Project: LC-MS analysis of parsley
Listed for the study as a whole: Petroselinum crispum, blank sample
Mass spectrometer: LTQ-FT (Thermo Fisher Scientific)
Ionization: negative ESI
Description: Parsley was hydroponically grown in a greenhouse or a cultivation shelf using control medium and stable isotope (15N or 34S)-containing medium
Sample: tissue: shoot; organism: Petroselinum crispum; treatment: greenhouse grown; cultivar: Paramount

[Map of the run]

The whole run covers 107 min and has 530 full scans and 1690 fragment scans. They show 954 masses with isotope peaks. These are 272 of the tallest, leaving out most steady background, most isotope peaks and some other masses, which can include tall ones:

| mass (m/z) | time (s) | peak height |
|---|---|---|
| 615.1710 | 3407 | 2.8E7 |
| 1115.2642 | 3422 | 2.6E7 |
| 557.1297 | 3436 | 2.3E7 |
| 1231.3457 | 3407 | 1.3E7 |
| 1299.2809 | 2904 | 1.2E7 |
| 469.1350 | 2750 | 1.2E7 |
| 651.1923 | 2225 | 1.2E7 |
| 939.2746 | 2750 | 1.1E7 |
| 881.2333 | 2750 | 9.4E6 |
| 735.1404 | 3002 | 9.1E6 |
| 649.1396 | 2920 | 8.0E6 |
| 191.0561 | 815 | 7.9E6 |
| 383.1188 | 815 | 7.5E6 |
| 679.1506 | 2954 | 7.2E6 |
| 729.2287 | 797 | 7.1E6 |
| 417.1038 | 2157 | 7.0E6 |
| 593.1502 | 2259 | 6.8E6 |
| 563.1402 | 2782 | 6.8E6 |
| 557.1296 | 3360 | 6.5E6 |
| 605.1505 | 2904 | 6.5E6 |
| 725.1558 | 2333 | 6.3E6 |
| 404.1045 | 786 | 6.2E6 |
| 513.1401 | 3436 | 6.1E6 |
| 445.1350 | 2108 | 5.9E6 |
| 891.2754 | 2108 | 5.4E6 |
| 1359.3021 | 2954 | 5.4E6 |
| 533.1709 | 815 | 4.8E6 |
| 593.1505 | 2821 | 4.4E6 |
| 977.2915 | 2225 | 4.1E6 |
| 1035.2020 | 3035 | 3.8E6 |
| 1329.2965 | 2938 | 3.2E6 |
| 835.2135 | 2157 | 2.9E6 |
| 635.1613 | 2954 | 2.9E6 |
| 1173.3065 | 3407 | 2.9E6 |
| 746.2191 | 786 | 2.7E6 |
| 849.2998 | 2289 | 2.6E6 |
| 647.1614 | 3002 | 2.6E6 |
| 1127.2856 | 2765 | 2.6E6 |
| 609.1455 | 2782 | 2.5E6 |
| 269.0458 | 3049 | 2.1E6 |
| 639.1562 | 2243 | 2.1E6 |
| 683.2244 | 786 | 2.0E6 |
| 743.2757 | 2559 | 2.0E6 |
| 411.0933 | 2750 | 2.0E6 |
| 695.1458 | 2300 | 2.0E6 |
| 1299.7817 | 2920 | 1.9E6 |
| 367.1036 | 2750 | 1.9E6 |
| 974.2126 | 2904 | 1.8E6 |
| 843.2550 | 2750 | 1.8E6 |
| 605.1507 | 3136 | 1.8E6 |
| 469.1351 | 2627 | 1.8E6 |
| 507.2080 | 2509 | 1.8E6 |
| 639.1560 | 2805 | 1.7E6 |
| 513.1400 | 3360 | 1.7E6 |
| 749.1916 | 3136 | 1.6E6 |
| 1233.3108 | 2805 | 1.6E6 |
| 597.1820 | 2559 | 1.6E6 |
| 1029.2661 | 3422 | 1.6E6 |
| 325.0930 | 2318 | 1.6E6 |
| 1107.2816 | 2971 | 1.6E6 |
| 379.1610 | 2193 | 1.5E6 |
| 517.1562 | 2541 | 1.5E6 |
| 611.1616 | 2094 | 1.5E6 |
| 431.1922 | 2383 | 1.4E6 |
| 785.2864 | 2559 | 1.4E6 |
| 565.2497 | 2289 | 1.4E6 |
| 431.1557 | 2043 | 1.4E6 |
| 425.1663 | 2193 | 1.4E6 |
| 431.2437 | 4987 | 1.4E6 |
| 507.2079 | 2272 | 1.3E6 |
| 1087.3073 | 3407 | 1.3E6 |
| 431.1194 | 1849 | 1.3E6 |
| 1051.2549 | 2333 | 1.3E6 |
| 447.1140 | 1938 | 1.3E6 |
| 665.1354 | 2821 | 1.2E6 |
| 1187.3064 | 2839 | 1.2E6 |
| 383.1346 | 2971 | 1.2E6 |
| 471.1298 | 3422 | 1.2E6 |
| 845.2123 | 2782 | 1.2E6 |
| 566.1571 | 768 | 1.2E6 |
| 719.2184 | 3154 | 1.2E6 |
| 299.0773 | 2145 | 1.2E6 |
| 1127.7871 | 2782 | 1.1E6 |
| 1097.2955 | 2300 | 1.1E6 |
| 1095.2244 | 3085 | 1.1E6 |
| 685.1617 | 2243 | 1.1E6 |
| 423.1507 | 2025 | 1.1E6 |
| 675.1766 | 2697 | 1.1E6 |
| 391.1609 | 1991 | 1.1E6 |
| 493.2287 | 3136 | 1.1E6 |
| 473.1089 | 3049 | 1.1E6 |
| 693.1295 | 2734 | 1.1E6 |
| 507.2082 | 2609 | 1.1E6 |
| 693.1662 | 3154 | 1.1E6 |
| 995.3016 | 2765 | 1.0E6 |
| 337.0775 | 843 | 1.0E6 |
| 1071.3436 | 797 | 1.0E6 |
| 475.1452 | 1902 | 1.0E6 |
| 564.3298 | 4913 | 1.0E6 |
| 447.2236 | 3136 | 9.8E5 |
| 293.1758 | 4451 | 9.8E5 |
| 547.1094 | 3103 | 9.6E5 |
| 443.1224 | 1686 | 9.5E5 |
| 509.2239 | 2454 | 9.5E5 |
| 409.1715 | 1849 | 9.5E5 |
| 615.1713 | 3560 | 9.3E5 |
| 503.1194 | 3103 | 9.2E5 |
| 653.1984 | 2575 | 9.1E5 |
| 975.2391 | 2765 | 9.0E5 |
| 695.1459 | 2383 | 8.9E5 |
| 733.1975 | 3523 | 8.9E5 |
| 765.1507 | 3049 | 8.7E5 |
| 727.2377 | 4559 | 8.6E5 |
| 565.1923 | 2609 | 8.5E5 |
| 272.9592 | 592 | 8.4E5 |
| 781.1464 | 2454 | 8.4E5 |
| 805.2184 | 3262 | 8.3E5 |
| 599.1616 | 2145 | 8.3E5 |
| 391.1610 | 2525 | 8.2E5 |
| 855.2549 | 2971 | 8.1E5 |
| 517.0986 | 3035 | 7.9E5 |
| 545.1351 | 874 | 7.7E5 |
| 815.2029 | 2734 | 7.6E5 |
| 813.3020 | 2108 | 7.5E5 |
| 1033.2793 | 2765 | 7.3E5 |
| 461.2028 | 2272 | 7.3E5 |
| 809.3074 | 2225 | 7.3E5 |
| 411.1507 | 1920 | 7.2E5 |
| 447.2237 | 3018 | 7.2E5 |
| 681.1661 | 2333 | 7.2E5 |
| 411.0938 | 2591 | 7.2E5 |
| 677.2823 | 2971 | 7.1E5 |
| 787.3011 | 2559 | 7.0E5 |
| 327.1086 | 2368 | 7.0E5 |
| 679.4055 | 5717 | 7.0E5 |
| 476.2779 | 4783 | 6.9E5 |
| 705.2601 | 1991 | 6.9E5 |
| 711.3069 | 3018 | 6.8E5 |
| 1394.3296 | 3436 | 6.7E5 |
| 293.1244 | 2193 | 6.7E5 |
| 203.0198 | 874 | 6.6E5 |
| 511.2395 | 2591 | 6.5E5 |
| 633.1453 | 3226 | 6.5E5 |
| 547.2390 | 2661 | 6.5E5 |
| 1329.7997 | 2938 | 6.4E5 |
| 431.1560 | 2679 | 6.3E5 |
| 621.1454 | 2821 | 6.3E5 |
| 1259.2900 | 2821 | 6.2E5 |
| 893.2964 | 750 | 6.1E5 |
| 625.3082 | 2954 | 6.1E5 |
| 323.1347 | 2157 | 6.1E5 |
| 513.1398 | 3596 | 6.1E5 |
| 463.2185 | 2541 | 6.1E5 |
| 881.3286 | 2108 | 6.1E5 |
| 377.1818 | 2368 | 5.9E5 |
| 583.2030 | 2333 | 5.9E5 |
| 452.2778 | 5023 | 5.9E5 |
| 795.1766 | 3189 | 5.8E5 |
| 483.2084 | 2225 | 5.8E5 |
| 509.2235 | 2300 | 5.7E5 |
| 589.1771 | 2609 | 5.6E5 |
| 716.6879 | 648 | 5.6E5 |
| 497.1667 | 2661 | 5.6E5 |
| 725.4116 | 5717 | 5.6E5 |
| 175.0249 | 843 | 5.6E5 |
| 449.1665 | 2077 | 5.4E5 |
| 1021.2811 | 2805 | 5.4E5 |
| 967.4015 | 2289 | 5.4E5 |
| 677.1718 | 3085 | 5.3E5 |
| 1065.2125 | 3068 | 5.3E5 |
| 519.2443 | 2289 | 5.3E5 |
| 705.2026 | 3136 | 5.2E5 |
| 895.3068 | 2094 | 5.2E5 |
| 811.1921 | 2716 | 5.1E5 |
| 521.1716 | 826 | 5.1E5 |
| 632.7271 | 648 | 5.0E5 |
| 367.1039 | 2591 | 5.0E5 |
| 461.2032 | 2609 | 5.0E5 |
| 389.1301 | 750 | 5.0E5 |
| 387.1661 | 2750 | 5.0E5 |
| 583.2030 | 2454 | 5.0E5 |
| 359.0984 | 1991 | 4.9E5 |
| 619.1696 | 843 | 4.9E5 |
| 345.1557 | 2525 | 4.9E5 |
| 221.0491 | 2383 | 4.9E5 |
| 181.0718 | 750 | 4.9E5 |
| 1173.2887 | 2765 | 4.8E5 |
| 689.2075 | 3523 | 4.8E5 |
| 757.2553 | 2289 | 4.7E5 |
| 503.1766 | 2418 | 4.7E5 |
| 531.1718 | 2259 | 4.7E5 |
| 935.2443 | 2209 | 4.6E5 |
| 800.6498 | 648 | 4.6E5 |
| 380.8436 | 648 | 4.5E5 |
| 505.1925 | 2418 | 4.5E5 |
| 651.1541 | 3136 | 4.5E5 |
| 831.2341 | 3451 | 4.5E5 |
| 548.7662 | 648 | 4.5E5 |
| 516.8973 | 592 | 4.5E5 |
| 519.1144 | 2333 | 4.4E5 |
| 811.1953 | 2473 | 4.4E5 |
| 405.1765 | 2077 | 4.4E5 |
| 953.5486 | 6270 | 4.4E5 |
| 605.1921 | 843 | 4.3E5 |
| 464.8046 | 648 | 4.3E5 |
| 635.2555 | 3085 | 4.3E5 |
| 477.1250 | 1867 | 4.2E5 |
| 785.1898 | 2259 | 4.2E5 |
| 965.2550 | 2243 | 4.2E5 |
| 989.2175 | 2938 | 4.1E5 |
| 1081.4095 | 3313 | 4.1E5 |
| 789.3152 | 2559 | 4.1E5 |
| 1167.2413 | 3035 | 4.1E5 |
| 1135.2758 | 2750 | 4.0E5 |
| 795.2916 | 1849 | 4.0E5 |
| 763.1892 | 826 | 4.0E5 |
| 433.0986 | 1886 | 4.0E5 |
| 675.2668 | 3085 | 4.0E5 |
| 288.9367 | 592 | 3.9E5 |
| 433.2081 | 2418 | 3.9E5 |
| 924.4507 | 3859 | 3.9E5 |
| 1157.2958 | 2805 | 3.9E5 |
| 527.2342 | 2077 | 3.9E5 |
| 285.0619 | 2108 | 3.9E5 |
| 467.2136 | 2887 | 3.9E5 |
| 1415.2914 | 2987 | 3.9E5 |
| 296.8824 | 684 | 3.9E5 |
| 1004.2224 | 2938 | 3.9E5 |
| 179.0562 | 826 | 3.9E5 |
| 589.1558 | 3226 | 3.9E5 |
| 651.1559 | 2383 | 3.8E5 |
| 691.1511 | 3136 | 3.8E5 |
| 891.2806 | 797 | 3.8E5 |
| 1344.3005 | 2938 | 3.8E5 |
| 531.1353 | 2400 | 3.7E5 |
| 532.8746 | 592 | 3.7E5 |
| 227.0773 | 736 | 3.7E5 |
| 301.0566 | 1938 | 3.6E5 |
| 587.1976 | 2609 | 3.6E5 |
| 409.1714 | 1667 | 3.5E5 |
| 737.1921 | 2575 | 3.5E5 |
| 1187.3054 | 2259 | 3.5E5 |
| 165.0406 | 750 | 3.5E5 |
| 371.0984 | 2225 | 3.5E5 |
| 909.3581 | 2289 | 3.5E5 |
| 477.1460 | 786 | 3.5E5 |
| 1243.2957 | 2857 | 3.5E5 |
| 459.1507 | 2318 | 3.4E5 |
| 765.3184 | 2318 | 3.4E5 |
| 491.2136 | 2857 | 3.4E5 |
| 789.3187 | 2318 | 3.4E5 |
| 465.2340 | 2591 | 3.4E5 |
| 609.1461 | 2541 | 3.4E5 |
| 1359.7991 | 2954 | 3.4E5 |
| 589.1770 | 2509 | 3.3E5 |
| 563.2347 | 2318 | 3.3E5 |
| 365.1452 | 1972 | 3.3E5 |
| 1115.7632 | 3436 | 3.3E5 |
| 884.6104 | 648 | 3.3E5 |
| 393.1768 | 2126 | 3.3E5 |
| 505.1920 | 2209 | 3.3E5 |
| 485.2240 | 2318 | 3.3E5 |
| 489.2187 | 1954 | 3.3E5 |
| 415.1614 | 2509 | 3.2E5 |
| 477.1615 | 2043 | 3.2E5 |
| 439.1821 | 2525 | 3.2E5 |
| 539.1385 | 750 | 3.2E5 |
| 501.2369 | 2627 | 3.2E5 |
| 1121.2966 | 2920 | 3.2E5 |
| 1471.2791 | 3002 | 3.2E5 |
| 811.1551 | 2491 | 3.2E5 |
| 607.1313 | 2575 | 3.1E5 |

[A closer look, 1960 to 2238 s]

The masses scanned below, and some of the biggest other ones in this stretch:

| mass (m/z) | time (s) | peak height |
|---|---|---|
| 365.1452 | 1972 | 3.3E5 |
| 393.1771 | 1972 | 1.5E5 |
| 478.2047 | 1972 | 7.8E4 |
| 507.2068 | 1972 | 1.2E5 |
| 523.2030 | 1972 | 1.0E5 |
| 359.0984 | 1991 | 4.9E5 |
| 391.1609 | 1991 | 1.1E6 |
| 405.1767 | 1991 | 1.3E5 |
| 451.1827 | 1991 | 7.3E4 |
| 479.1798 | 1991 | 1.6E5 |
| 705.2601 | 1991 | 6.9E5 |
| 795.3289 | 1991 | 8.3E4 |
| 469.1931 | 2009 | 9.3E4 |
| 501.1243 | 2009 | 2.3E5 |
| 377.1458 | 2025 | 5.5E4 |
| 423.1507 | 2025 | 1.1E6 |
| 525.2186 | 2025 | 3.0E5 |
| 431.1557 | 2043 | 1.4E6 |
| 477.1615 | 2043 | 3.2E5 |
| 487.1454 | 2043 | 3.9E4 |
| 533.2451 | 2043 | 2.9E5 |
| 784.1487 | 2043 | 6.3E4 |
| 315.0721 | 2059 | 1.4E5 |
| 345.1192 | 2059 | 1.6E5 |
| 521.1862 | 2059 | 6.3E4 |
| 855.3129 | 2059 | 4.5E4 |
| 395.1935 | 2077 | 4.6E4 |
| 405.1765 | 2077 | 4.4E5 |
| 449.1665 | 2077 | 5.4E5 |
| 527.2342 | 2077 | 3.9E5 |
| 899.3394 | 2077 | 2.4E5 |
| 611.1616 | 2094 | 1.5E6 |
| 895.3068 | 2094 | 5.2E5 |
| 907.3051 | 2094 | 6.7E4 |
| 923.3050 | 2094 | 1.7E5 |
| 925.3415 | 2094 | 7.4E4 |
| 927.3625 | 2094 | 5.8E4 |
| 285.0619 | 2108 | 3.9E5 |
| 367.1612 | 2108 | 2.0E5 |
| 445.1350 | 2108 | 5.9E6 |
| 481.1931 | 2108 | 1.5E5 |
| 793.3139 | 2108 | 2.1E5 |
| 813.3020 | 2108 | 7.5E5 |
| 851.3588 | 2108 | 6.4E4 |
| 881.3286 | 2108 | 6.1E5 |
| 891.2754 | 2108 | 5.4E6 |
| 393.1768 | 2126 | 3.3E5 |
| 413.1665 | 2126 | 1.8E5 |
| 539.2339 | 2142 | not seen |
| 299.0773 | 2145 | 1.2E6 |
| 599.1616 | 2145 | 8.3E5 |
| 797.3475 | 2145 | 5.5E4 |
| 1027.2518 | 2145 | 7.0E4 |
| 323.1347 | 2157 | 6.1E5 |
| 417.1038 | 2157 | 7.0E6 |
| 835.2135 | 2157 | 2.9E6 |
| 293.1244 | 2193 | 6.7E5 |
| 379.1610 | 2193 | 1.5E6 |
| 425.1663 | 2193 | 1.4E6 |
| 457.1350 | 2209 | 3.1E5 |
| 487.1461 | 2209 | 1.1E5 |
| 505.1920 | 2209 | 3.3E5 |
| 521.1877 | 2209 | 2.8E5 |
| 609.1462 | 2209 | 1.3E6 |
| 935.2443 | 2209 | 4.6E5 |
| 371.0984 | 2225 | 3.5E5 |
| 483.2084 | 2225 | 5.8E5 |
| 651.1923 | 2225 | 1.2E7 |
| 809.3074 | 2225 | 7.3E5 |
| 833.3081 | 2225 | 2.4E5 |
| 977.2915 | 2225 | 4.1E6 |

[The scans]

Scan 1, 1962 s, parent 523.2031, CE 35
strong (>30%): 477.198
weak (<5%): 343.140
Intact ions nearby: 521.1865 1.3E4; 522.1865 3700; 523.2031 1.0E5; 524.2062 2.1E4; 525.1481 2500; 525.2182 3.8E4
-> Ion formula C22H35O14-; adduct and structure open.
Fragment ions:
- 477.198 = C21H33O12- (loss of CH2O2)

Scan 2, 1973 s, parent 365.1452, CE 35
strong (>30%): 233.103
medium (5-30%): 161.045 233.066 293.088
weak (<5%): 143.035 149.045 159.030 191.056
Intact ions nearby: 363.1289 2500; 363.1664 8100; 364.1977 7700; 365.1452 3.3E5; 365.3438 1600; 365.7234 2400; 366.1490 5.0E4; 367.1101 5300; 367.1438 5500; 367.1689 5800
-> Ion formula C15H25O10-; adduct and structure open.
Fragment ions:
- 161.045 = C6H9O5-
- 233.066 = C9H13O7- (loss of C6H12O3)
- 233.103 = C10H17O6- (loss of C5H8O4)
- 293.088 = C11H17O9- (loss of C4H8O)

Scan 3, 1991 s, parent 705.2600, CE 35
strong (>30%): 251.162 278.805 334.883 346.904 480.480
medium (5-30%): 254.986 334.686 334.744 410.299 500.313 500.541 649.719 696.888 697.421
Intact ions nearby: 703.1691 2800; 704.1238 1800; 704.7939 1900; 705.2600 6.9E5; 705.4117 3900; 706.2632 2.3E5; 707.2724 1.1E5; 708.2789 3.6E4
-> Ion formula probably C31H45O18-. This scan alone may not settle the call. Some main peaks are unassigned, so the spectrum may be mixed.

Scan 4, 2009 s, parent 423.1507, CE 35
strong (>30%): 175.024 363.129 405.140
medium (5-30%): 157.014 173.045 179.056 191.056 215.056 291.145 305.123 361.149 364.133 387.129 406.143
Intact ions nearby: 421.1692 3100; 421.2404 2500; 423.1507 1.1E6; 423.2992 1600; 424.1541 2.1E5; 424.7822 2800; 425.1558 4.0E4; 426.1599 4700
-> Ion formula C17H27O12-; adduct and structure open.
Fragment ions:
- 157.014 = C6H5O5-
- 173.045 = C7H9O5-
- 175.024 = C6H7O6-
- 179.056 = C6H11O6-
- 191.056 = C7H11O6-
- 215.056 = C9H11O6-
- 291.145 = C13H23O7- (loss of C4H4O5)
- 305.123 = C13H21O8- (loss of C4H6O4)
- 361.149 = C16H25O9- (loss of CH2O3)
- 363.129 = C15H23O10- (loss of C2H4O2)
- 387.129 = C17H23O10- (loss of 2 H2O)
- 405.140 = C17H25O11- (loss of H2O)

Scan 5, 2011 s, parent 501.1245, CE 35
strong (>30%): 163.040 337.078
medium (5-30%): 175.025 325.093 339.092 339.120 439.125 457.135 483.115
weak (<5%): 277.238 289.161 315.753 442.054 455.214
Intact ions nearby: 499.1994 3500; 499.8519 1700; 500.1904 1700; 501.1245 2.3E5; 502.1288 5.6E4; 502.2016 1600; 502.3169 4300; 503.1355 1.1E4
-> Ion formula C21H25O14-; adduct and structure open.
Fragment ions:
- 163.040 = C9H7O3-
- 175.025 = C6H7O6-
- 325.093 = C15H17O8- (loss of C6H8O6)
- 337.078 = C12H17O11- (loss of C9H8O3)
- 439.125 = C20H23O11- (loss of CH2O3)
- 457.135 = C20H25O12- (loss of CO2)
- 483.115 = C21H23O13- (loss of H2O)

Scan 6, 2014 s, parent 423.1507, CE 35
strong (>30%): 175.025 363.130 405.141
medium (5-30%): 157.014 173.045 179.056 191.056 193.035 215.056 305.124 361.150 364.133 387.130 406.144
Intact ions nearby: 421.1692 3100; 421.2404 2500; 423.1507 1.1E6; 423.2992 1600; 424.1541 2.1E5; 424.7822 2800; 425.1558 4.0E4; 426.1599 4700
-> Ion formula C17H27O12-; adduct and structure open.
Fragment ions:
- 157.014 = C6H5O5-
- 173.045 = C7H9O5-
- 175.025 = C6H7O6-
- 179.056 = C6H11O6-
- 191.056 = C7H11O6-
- 193.035 = C6H9O7-
- 215.056 = C9H11O6-
- 305.124 = C13H21O8- (loss of C4H6O4)
- 361.150 = C16H25O9- (loss of CH2O3)
- 363.130 = C15H23O10- (loss of C2H4O2)
- 387.130 = C17H23O10- (loss of 2 H2O)
- 405.141 = C17H25O11- (loss of H2O)

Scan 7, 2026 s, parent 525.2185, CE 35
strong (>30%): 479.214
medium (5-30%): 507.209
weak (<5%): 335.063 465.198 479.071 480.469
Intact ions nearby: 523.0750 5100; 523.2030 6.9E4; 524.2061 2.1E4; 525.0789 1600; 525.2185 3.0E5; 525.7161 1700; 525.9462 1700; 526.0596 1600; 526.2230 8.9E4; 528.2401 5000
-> Ion formula probably C22H37O14-.
Fragment ions:
- 479.214 = C21H35O12- (loss of CH2O2)
- 507.209 = C22H35O13- (loss of H2O)

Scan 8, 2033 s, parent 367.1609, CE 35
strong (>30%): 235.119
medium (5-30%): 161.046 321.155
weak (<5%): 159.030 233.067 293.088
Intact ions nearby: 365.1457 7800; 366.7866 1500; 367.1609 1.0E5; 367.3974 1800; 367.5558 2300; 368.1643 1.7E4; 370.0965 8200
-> Ion formula C15H27O10-; adduct and structure open.
Fragment ions:
- 161.046 = C6H9O5-
- 235.119 = C10H19O6- (loss of C5H8O4)
- 321.155 = C14H25O8- (loss of CH2O2)

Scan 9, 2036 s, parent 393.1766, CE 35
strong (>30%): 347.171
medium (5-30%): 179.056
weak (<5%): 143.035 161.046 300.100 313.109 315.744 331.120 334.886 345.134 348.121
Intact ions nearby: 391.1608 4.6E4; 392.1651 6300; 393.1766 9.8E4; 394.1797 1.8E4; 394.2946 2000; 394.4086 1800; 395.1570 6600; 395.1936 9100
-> Ion formula C17H29O10-; adduct and structure open.
Fragment ions:
- 179.056 = C6H11O6-
- 347.171 = C16H27O8- (loss of CH2O2)

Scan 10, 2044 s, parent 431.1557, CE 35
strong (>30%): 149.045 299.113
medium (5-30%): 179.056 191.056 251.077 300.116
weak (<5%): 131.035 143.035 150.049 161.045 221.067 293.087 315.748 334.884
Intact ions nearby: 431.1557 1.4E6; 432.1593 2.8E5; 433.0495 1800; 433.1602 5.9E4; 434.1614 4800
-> Likely formula C19H28O11 ([M-H]-, ion C19H27O11-).
Fragment ions:
- 149.045 = C5H9O5-
- 179.056 = C6H11O6-
- 191.056 = C7H11O6-
- 251.077 = C9H15O8- (loss of C10H12O3)
- 299.113 = C14H19O7- (loss of C5H8O4)

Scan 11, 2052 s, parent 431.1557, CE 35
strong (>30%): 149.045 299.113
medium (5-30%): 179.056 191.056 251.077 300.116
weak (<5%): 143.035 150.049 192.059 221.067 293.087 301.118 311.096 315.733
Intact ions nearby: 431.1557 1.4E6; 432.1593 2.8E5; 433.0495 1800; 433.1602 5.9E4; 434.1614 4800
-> Likely formula C19H28O11 ([M-H]-, ion C19H27O11-).
Fragment ions:
- 149.045 = C5H9O5-
- 179.056 = C6H11O6-
- 191.056 = C7H11O6-
- 251.077 = C9H15O8- (loss of C10H12O3)
- 293.087 = C11H17O9- (loss of C8H10O2)
- 299.113 = C14H19O7- (loss of C5H8O4)

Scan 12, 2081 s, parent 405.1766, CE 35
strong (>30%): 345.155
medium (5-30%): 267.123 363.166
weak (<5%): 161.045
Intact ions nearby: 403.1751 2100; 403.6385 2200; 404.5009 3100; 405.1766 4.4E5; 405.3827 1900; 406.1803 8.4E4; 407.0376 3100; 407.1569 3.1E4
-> Ion formula C18H29O10-; adduct and structure open.
Fragment ions:
- 345.155 = C16H25O8- (loss of C2H4O2)
- 363.166 = C16H27O9- (loss of C2H2O)

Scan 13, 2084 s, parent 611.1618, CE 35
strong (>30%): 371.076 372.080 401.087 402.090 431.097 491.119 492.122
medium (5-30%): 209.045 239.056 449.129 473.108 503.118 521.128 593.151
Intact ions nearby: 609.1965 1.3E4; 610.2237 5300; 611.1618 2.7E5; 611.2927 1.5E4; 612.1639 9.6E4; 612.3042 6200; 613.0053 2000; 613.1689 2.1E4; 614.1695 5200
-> Likely formula C27H32O16 ([M-H]-, ion C27H31O16-).
Fragment ions:
- 209.045 = C10H9O5-
- 239.056 = C11H11O6-
- 371.076 = C19H15O8-
- 401.087 = C20H17O9-
- 431.097 = C21H19O10- (loss of C6H12O6)
- 449.129 = C18H25O13- (loss of C9H6O3)
- 473.108 = C23H21O11- (loss of C4H10O5)
- 491.119 = C23H23O12- (loss of C4H8O4)
- 503.118 = C24H23O12- (loss of C3H8O4)
- 521.128 = C24H25O13- (loss of C3H6O3)
- 593.151 = C27H29O15- (loss of H2O)

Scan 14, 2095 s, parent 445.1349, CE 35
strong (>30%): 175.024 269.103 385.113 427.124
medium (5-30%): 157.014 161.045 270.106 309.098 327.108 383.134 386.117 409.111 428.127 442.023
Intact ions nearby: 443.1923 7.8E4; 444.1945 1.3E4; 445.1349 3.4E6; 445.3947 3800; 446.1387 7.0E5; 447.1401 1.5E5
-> Ion formula C19H25O12-; adduct and structure open. Class: Organooxygen compounds.
Fragment ions:
- 157.014 = C6H5O5-
- 161.045 = C6H9O5-
- 175.024 = C6H7O6-
- 269.103 = C13H17O6- (loss of C6H8O6)
- 309.098 = C15H17O7- (loss of C4H8O5)
- 327.108 = C15H19O8- (loss of C4H6O4)
- 383.134 = C18H23O9- (loss of CH2O3)
- 385.113 = C17H21O10- (loss of C2H4O2)
- 427.124 = C19H23O11- (loss of H2O)

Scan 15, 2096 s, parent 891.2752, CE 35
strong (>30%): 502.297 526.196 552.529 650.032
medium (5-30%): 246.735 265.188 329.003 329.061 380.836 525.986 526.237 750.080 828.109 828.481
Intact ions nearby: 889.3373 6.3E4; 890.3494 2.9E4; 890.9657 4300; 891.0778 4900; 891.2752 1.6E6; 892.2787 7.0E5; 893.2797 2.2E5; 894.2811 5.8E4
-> Ion formula probably C38H51O24-. This scan alone may not settle the call. Some main peaks are unassigned, so the spectrum may be mixed.

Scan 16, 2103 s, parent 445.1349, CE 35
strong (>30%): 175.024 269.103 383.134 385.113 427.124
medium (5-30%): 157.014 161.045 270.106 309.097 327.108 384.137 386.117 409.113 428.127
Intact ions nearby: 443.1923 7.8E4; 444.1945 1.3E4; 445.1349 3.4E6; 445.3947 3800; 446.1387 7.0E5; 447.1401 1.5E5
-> Ion formula C19H25O12-; adduct and structure open. Class: Organooxygen compounds.
Fragment ions:
- 157.014 = C6H5O5-
- 161.045 = C6H9O5-
- 175.024 = C6H7O6-
- 269.103 = C13H17O6- (loss of C6H8O6)
- 309.097 = C15H17O7- (loss of C4H8O5)
- 327.108 = C15H19O8- (loss of C4H6O4)
- 383.134 = C18H23O9- (loss of CH2O3)
- 385.113 = C17H21O10- (loss of C2H4O2)
- 409.113 = C19H21O10- (loss of 2 H2O)
- 427.124 = C19H23O11- (loss of H2O)

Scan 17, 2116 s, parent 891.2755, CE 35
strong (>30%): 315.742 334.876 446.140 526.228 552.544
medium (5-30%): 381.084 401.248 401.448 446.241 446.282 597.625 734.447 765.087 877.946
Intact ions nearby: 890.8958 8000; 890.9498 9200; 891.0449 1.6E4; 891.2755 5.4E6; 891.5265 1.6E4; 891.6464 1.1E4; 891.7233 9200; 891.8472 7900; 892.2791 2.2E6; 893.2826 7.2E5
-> Ion formula probably C38H51O24-. This ion alone may not settle the call. Some main peaks are unassigned, so the spectrum may be mixed.

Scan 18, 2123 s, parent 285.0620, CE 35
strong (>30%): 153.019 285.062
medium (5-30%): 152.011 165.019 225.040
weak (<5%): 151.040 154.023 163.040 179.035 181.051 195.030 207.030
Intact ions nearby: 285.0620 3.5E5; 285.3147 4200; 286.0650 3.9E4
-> Likely formula C12H14O8 ([M-H]-, ion C12H13O8-).
Chance of each structure for C12H14O8 [M-H]-:
- O=C(O)c1cc(OC2OCC(O)C(O)C2O)ccc1O 0.13
- something else 0.87
Fragment ions:
- 152.011 = C7H4O4-•
- 153.019 = C7H5O4- (loss of C5H8O4)
- 163.040 = C9H7O3- (loss of C3H6O5)
- 165.019 = C8H5O4- (loss of C4H8O4)
- 225.040 = C10H9O6- (loss of C2H4O2)
- 285.062 = precursor

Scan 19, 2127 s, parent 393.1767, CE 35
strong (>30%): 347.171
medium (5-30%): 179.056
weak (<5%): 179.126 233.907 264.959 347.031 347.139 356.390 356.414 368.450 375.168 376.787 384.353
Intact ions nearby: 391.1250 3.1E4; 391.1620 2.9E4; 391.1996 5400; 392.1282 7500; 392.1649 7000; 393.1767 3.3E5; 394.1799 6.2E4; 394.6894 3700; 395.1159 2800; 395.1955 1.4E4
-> Ion formula C17H29O10-; adduct and structure open.
Fragment ions:
- 179.056 = C6H11O6-
- 347.171 = C16H27O8- (loss of CH2O2)
- 375.168 = C17H27O9- (loss of H2O)

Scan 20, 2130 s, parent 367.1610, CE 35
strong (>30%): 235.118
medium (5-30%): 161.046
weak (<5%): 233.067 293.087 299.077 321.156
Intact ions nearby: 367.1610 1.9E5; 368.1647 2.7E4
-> Ion formula C15H27O10-; adduct and structure open.
Fragment ions:
- 161.046 = C6H9O5-
- 235.118 = C10H19O6- (loss of C5H8O4)

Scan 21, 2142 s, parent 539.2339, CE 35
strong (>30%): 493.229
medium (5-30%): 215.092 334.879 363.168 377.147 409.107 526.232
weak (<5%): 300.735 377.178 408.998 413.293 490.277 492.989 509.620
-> Ion formula probably C23H39O14-.
Fragment ions:
- 215.092 = C10H15O5-
- 363.168 = C16H27O9- (loss of C7H12O5)
- 377.147 = C16H25O10- (loss of C7H14O4)
- 493.229 = C22H37O12- (loss of CH2O2)

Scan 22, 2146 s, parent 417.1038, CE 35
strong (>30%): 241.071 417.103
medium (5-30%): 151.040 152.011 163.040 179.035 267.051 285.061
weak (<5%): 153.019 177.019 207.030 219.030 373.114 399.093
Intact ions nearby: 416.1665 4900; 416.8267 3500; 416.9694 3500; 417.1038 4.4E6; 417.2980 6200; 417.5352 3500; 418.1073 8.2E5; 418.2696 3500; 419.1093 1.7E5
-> Likely formula C17H22O12 ([M-H]-, ion C17H21O12-). Class: Organooxygen compounds.
Fragment ions:
- 151.040 = C8H7O3-
- 152.011 = C7H4O4-•
- 153.019 = C7H5O4-
- 163.040 = C9H7O3-
- 177.019 = C9H5O4-
- 179.035 = C9H7O4-
- 207.030 = C10H7O5-
- 241.071 = C11H13O6- (loss of C6H8O6)
- 267.051 = C12H11O7- (loss of C5H10O5)
- 285.061 = C12H13O8- (loss of C5H8O4)
- 373.114 = C16H21O10- (loss of CO2)
- 399.093 = C17H19O11- (loss of H2O)
- 417.103 = precursor

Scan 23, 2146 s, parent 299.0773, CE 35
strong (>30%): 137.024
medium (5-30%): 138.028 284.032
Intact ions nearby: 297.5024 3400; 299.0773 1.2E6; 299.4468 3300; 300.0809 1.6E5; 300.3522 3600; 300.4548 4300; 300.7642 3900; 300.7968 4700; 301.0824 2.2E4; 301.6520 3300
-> Likely formula C13H16O8 ([M-H]-, ion C13H15O8-).
Fragment ions:
- 137.024 = C7H5O3- (loss of C6H10O5)

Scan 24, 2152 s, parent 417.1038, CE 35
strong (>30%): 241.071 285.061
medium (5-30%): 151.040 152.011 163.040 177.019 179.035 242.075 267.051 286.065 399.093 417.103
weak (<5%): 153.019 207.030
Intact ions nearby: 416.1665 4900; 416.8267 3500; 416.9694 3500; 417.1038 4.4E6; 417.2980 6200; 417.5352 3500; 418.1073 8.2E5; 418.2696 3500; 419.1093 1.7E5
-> Likely formula C17H22O12 ([M-H]-, ion C17H21O12-). Class: Organooxygen compounds.
Fragment ions:
- 151.040 = C8H7O3-
- 152.011 = C7H4O4-•
- 153.019 = C7H5O4-
- 163.040 = C9H7O3-
- 177.019 = C9H5O4-
- 179.035 = C9H7O4-
- 207.030 = C10H7O5-
- 241.071 = C11H13O6- (loss of C6H8O6)
- 267.051 = C12H11O7- (loss of C5H10O5)
- 285.061 = C12H13O8- (loss of C5H8O4)
- 399.093 = C17H19O11- (loss of H2O)
- 417.103 = precursor

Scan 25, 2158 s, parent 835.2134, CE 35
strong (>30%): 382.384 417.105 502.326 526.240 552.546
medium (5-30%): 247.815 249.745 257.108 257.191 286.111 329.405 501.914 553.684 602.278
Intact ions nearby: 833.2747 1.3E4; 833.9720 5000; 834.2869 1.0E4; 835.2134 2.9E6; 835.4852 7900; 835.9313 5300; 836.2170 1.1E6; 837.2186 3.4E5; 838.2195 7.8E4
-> Ion formula probably C34H43O24-. Some main peaks are unassigned, so the spectrum may be mixed.

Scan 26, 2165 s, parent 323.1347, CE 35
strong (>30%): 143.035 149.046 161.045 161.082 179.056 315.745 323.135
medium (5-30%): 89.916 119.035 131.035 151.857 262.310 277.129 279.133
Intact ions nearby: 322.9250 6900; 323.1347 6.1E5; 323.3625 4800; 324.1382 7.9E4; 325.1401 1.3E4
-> Ion formula probably C13H23O9-.
Fragment ions:
- 119.035 = C4H7O4-
- 131.035 = C5H7O4- (loss of C8H16O5)
- 143.035 = C6H7O4- (loss of C7H16O5)
- 149.046 = C5H9O5- (loss of C8H14O4)
- 161.045 = C6H9O5- (loss of C7H14O4)
- 161.082 = C7H13O4- (loss of C6H10O5)
- 179.056 = C6H11O6- (loss of C7H12O3)
- 277.129 = C12H21O7- (loss of CH2O2)
- 323.135 = precursor

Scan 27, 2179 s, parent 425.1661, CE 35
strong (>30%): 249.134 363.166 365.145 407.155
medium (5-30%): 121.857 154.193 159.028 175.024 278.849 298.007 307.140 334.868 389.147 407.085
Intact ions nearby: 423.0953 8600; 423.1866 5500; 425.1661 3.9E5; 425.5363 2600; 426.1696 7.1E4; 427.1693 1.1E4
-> Ion formula C17H29O12-; adduct and structure open.
Fragment ions:
- 175.024 = C6H7O6-
- 249.134 = C11H21O6- (loss of C6H8O6)
- 307.140 = C13H23O8- (loss of C4H6O4)
- 363.166 = C16H27O9- (loss of CH2O3)
- 365.145 = C15H25O10- (loss of C2H4O2)
- 389.147 = C17H25O10- (loss of 2 H2O)
- 407.155 = C17H27O11- (loss of H2O)

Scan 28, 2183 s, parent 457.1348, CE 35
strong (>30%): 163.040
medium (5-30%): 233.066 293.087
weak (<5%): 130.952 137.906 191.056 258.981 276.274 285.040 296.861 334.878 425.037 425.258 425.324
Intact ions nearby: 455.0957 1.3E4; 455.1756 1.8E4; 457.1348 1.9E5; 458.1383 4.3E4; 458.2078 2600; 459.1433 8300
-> Ion formula C20H25O12-; adduct and structure open.
Fragment ions:
- 163.040 = C9H7O3-
- 191.056 = C7H11O6-
- 233.066 = C9H13O7-
- 293.087 = C11H17O9- (loss of C9H8O3)

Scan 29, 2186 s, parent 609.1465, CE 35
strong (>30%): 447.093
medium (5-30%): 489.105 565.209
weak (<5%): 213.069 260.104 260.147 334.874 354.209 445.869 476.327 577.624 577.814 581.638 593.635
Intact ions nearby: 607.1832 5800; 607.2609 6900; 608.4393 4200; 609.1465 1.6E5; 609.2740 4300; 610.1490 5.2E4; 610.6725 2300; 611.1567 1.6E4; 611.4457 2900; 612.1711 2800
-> Likely formula C27H30O16 ([M-H]-, ion C27H29O16-). Class: Flavonoids.
Chance of each structure for C27H30O16 [M-H]-:
- Cyanidin-3,5-di-O-glucoside, [O-]c1cc(-c2[o+]c3cc(O)cc(OC4OC(CO)C(O)C(O)C4O)c3cc2OC2OC(CO)C(O)C(O)C2O)ccc1O 0.19
- Lutonarin, O=c1cc(-c2ccc(O)c(O)c2)oc2cc(OC3OC(CO)C(O)C(O)C3O)c(C3OC(CO)C(O)C(O)C3O)c(O)c12 0.06
- O=c1cc(-c2ccc(O)c(OC3OC(CO)C(O)C(O)C3O)c2)oc2c(C3OC(CO)C(O)C(O)C3O)c(O)cc(O)c12 0.05
- something else 0.70
Fragment ions:
- 447.093 = C21H19O11- (loss of C6H10O5)
- 489.105 = C23H21O12- (loss of C4H8O4)

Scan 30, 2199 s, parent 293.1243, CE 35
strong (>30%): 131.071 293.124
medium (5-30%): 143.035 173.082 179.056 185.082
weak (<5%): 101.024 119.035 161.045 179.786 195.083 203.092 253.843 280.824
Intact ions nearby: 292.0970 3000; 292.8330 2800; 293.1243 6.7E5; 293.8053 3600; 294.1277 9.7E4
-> Ion formula C12H21O8-; adduct and structure open.
Fragment ions:
- 131.071 = C6H11O3- (loss of C6H10O5)
- 143.035 = C6H7O4- (loss of C6H14O4)
- 173.082 = C8H13O4- (loss of C4H8O4)
- 179.056 = C6H11O6- (loss of C6H10O2)
- 185.082 = C9H13O4- (loss of C3H8O4)
- 203.092 = C9H15O5- (loss of C3H6O3)
- 293.124 = precursor

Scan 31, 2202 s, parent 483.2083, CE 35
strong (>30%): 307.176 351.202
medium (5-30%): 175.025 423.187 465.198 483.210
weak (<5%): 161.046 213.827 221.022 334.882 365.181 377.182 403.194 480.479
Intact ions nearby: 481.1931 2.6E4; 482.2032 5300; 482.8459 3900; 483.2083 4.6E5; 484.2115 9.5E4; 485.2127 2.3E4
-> Ion formula C20H35O13-; adduct and structure open.
Fragment ions:
- 175.025 = C6H7O6-
- 307.176 = C14H27O7- (loss of C6H8O6)
- 351.202 = C16H31O8- (loss of C4H4O5)
- 423.187 = C18H31O11- (loss of C2H4O2)
- 465.198 = C20H33O12- (loss of H2O)
- 483.210 = precursor

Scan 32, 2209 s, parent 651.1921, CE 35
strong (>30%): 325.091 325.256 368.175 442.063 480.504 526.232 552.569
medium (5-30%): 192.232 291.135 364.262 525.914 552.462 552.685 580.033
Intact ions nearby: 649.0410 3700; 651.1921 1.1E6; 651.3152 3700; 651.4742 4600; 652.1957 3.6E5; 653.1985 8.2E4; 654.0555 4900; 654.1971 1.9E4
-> Ion formula probably C30H35O16-. This scan alone may not settle the call. Some main peaks are unassigned, so the spectrum may be mixed.

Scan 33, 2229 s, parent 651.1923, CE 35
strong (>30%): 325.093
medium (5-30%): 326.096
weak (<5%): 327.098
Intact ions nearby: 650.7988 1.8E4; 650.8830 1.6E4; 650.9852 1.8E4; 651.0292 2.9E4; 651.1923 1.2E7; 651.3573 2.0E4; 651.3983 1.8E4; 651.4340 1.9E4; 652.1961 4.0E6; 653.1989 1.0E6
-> Ion formula C30H35O16-; adduct and structure open.
Fragment ions:
- 325.093 = C15H17O8-

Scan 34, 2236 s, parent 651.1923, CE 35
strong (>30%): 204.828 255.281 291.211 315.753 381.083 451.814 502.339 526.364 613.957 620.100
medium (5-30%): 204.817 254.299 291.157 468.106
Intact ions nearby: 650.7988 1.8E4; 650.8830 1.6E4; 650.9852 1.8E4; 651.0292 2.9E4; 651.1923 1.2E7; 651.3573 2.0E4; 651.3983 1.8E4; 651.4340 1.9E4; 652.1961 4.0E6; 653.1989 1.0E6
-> Ion formula probably C30H35O16-. Some main peaks are unassigned, so the spectrum may be mixed.

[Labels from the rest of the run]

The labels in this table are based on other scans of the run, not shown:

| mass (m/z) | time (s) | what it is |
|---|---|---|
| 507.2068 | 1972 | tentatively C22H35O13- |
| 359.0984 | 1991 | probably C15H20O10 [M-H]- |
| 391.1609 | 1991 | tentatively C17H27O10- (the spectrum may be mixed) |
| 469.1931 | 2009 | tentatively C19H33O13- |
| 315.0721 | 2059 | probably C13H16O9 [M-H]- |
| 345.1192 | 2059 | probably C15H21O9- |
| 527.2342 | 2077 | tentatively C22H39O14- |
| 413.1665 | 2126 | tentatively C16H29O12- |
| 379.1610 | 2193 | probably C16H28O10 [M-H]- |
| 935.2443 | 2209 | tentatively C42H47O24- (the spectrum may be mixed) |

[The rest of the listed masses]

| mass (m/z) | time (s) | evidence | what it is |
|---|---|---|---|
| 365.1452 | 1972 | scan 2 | C15H25O10- |
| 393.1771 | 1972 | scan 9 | C17H29O10- |
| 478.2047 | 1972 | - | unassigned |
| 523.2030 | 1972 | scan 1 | C22H35O14- |
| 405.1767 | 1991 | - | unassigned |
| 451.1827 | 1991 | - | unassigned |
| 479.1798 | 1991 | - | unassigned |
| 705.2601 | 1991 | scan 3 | tentatively C31H45O18- (the spectrum may be mixed) |
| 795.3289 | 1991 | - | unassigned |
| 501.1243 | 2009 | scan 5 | C21H25O14- |
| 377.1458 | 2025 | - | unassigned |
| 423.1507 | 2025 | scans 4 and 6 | C17H27O12- |
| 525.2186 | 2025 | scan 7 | tentatively C22H37O14- |
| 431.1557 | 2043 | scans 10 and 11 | probably C19H28O11 [M-H]- |
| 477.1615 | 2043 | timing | probably [M+HCOO]- of the molecule that gives 431.1557 (C19H28O11) |
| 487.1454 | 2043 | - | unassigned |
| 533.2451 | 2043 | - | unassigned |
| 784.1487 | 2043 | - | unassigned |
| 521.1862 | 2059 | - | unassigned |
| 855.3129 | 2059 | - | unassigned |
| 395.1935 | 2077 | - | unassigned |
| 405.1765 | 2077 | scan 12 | C18H29O10- |
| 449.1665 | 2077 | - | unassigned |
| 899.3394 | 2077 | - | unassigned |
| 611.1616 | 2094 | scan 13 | probably C27H32O16 [M-H]- |
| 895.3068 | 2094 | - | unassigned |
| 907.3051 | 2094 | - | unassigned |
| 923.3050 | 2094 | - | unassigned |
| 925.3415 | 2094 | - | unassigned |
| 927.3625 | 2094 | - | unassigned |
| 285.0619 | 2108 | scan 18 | probably C12H14O8 [M-H]- |
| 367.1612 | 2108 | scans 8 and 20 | C15H27O10- |
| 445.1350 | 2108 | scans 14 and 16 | C19H25O12- |
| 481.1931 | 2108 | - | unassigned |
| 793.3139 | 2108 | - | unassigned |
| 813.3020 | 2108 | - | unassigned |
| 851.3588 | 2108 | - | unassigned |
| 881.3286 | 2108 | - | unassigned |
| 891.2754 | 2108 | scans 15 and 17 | tentatively C38H51O24- (the spectrum may be mixed) |
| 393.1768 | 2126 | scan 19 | C17H29O10- |
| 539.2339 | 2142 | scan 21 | tentatively C23H39O14- (not in the survey scan, so doubtful) |
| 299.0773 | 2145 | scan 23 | probably C13H16O8 [M-H]- |
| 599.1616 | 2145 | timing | probably [2M-H]- of the molecule that gives 299.0773 (C13H16O8) |
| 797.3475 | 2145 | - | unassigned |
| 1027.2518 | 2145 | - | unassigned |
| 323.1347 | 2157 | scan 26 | tentatively C13H23O9- |
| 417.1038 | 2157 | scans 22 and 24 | probably C17H22O12 [M-H]- |
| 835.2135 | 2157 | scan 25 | tentatively C34H43O24- (the spectrum may be mixed) |
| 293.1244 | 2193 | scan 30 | C12H21O8- |
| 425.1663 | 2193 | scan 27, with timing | probably [M+HCOO]- of the molecule that gives 379.1610 (C16H28O10) |
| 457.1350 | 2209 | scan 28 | C20H25O12- |
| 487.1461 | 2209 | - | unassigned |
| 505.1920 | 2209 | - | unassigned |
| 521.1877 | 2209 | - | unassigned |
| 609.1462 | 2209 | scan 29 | probably C27H30O16 [M-H]- |
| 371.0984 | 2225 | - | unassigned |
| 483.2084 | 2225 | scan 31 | C20H35O13- |
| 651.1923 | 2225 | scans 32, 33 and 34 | tentatively C30H35O16- (the spectrum may be mixed) |
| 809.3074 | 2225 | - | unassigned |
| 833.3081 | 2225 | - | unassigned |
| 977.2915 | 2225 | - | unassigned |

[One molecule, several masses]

- At 2043 s, 2 masses probably come from one molecule, C19H28O11: 431.1557 [M-H]- and 477.1615 [M+HCOO]-.
- At 2145 s, 2 masses probably come from one molecule, C13H16O8: 299.0773 [M-H]- and 599.1616 [2M-H]-.
- At 2193 s, 2 masses probably come from one molecule, C16H28O10: 379.1610 [M-H]- and 425.1663 [M+HCOO]-.